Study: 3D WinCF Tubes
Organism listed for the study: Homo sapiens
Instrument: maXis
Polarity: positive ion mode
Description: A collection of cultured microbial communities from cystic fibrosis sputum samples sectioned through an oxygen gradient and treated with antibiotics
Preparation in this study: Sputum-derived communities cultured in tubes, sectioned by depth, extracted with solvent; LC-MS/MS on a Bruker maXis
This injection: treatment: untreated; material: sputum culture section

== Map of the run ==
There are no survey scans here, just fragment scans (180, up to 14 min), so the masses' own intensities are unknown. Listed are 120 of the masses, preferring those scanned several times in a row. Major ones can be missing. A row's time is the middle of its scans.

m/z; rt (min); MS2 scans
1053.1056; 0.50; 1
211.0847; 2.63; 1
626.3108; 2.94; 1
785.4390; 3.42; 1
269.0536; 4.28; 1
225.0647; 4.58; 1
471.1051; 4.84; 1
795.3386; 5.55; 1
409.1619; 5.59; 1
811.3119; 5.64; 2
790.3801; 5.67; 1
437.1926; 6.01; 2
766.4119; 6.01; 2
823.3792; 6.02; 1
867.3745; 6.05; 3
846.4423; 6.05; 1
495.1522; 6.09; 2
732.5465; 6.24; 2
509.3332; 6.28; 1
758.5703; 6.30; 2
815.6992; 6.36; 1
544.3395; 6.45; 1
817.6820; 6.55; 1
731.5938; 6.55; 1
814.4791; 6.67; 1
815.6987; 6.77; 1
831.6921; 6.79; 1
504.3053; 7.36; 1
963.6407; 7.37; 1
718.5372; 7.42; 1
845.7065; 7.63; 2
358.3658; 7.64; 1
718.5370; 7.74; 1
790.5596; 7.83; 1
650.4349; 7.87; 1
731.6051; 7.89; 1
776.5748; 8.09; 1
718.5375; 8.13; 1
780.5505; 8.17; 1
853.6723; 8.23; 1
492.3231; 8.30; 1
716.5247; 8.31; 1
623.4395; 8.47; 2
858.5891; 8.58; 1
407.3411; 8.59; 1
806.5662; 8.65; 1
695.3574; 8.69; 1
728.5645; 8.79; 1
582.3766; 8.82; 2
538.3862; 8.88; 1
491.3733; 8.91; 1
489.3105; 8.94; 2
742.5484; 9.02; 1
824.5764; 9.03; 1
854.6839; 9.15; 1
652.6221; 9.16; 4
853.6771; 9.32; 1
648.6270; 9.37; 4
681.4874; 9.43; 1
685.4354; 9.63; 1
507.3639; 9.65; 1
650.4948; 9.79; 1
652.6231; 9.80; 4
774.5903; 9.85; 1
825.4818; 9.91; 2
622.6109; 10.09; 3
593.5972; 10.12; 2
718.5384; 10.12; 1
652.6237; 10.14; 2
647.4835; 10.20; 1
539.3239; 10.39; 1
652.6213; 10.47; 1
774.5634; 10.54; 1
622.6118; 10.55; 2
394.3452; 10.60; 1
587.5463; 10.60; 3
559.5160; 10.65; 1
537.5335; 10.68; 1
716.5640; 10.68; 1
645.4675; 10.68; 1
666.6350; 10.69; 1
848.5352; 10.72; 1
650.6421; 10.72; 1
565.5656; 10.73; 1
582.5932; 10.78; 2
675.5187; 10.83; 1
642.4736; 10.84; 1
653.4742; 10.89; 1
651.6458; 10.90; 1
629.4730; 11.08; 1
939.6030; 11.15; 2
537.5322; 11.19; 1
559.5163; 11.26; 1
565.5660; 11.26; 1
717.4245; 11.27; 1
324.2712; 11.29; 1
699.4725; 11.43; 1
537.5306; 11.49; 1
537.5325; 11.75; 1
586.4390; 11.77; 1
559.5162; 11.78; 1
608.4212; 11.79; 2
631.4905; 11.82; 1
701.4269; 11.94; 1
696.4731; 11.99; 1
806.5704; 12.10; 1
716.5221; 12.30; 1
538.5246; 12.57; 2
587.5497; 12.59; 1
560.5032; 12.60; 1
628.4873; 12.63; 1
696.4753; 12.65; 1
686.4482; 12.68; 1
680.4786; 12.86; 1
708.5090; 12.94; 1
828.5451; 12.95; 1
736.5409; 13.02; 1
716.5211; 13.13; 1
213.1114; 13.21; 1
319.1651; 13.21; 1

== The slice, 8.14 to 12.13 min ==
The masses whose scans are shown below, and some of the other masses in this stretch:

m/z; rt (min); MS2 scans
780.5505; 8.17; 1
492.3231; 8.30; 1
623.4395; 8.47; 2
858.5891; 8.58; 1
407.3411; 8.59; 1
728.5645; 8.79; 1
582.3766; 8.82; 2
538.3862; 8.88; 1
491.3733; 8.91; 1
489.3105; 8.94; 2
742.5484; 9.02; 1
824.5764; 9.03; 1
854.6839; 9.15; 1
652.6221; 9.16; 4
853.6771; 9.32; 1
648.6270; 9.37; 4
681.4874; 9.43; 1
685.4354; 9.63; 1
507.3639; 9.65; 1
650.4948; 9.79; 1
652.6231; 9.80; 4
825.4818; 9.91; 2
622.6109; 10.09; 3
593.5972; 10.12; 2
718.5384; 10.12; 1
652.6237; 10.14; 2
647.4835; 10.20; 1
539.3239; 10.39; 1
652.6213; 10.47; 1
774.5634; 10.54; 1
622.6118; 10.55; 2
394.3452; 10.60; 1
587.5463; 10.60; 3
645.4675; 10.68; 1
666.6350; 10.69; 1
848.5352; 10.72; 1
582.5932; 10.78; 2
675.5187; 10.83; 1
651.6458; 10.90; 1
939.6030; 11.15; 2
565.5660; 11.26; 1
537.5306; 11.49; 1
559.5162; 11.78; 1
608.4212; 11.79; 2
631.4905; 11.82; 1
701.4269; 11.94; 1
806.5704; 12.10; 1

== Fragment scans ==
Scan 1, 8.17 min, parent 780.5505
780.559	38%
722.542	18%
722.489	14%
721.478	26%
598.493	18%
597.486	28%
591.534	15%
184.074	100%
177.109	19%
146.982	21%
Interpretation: Ion formula probably C44H79NO8P+. Estimated probability 0.75.
Annotated peaks:
591.534 = C38H71O4+
721.478 = C41H70O8P+ (loss of C3H9N)
722.542 = C42H77NO6P+ (loss of C2H2O2)
780.559 = C44H79NO8P+ precursor

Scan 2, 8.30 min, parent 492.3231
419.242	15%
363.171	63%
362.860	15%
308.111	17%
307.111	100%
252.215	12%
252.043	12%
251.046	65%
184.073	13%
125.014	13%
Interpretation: Ion formula probably C28H47NO4P+. Another ion of the same compound would help confirm this. Estimated probability 0.79.
Annotated peaks:
251.046 = C12H12O4P+
307.111 = C16H20O4P+
363.171 = C20H28O4P+

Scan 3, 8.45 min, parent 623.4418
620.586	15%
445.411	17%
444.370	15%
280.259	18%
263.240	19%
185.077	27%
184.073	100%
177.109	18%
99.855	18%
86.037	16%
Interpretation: A weak lead: PC 23:1, C31H60NO8P, [M+NH4]+. This scan alone may not settle the call. Estimated probability 0.68.

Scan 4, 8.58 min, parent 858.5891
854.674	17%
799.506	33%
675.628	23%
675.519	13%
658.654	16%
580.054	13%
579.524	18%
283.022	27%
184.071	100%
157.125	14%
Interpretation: Ion formula probably C46H85NO11P+. This scan alone may not settle the call.

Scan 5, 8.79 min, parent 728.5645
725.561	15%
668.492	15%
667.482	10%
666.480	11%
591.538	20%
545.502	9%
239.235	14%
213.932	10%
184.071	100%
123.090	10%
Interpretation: Ion formula probably C41H79NO7P+. This scan alone may not settle the call. Estimated probability 0.73.
Annotated peaks:
239.235 = C16H31O+
666.480 = C38H69NO6P+

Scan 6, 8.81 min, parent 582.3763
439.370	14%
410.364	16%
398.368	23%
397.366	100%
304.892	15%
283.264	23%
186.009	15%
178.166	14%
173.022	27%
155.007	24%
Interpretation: A weak lead: PS O-22:0, C28H56NO9P, [M+H]+. Estimated probability 0.58.
Annotated peaks:
283.264 = C18H35O2+
397.366 = C25H49O3+
410.364 = C25H48NO3+

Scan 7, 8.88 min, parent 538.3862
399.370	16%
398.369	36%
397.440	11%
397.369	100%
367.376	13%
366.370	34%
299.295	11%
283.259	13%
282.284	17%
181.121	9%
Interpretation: Ion formula probably C27H57NO7P+. Estimated probability 0.84. Class: Glycerophospholipids.
Annotated peaks:
181.121 = C11H17O2+
299.295 = C19H39O2+
366.370 = C24H48NO+
397.369 = C25H49O3+

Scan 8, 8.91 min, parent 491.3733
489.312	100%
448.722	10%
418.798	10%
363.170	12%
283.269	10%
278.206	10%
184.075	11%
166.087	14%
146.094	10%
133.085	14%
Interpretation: Ion formula probably C30H51O5+. Much of the strong signal is not assigned to this ion.

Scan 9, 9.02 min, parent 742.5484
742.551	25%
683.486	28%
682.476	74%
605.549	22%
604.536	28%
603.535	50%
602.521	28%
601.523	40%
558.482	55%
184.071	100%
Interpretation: No annotation.

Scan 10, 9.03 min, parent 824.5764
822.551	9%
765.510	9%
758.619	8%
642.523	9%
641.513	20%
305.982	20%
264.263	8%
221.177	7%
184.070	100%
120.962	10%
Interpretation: Ion formula probably C46H83NO9P+.

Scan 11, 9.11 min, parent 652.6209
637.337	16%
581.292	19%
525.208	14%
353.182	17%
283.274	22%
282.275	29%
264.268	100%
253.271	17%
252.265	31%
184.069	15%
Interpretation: Likely the lipid Cer 41:1;O3 (C41H81NO4, [M+H]+). Much of the strong signal is not assigned to this ion.

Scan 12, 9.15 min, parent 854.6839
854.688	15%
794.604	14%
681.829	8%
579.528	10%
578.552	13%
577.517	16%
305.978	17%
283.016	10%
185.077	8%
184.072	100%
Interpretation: Ion formula probably C49H94N2O7P+.

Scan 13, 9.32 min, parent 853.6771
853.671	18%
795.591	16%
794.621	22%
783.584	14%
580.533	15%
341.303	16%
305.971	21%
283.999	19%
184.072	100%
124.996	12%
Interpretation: Ion formula probably C49H94N2O7P+. Estimated probability 0.58.
Annotated peaks:
341.303 = C21H41O3+
795.591 = C45H84N2O7P+ (loss of C4H10)
853.671 = C49H94N2O7P+ precursor
Ranked candidates for C49H90NO7P [M+NH4]+:
0.04 CCCCCCCCCCCCCC(=O)OC(COC1CCC2(C)C(=CCC3C2CCC2(C)C(C(C)CCCC(C)C)CCC32)C1)COP(=O)([O-])OCC[N+](C)(C)C
0.96 none of these

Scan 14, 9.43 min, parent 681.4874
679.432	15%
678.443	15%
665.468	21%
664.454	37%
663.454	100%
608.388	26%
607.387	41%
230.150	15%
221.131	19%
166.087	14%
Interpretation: No confident match or formula.

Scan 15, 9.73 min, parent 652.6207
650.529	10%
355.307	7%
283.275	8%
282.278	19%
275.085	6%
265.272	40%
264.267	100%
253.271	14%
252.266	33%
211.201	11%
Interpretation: Likely the lipid Cer 41:1;O3 (C41H81NO4, [M+H]+). Estimated probability 0.75.
Annotated peaks:
252.266 = C17H34N+
264.267 = C18H34N+
282.278 = C18H36NO+

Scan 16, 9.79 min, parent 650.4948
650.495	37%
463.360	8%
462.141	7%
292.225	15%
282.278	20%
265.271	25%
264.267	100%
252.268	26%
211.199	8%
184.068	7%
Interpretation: Ion formula probably C36H69NNaO7+. Another ion of the same compound would help confirm this. Estimated probability 0.79.
Annotated peaks:
252.268 = C17H34N+
282.278 = C18H36NO+
463.360 = C25H51O7+
650.495 = C36H69NNaO7+ precursor

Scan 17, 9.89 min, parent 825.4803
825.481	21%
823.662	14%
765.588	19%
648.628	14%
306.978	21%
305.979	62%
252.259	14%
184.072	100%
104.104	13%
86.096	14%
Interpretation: By mass alone: 86.096 C5H12N+.

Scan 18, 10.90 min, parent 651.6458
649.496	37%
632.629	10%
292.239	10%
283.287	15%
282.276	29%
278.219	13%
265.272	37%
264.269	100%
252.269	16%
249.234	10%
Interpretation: A weak lead: Cer 42:1;O2, C42H83NO3, [M+H]+. What was isolated is the M+1 isotope of that ion. Estimated probability 0.64.

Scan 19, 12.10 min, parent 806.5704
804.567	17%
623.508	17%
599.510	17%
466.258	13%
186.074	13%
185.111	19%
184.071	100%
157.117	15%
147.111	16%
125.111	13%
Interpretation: Likely the lipid PC 38:6 (C46H80NO8P, [M+H]+).

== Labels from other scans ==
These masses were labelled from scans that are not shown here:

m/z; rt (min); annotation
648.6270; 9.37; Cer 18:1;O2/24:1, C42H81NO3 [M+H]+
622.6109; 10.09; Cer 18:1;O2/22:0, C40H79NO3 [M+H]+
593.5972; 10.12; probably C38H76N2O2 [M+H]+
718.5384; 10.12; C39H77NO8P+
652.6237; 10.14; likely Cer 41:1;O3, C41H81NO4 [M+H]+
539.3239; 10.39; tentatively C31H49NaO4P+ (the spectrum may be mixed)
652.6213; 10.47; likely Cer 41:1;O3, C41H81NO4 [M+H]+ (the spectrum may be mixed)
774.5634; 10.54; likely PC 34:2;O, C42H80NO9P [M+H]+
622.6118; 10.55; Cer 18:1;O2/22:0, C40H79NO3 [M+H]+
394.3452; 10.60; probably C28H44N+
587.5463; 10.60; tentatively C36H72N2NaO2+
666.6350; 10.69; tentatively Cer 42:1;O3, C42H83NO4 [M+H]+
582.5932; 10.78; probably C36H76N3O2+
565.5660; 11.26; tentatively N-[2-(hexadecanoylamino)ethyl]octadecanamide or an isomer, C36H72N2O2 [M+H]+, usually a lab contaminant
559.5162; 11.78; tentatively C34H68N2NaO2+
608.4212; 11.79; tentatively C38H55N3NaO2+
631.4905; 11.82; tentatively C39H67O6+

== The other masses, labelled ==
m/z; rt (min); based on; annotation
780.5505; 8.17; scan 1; tentatively C44H79NO8P+
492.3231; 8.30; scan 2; tentatively C28H47NO4P+
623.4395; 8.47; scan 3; tentatively PC 23:1, C31H60NO8P [M+NH4]+
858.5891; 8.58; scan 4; tentatively C46H85NO11P+
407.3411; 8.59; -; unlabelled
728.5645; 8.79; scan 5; tentatively C41H79NO7P+
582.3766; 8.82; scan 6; tentatively PS O-22:0, C28H56NO9P [M+H]+
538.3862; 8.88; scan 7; tentatively C27H57NO7P+
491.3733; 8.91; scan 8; tentatively C30H51O5+ (the spectrum may be mixed)
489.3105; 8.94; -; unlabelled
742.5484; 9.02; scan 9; unlabelled
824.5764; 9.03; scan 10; tentatively C46H83NO9P+
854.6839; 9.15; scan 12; perhaps an isotope peak of C49H94N2O7P+
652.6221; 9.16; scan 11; likely Cer 41:1;O3, C41H81NO4 [M+H]+ (the spectrum may be mixed)
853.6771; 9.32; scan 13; tentatively C49H94N2O7P+
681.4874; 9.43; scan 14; unlabelled
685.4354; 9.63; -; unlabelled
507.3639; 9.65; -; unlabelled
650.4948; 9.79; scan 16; tentatively C36H69NNaO7+
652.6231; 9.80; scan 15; likely Cer 41:1;O3, C41H81NO4 [M+H]+
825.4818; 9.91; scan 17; unlabelled
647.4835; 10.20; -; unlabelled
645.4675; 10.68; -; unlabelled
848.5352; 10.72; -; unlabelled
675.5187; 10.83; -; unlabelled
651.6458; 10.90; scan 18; perhaps an isotope peak of C42H84NO3+
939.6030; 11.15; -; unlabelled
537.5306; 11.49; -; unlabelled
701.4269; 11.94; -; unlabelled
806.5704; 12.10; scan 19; likely PC 38:6, C46H80NO8P [M+H]+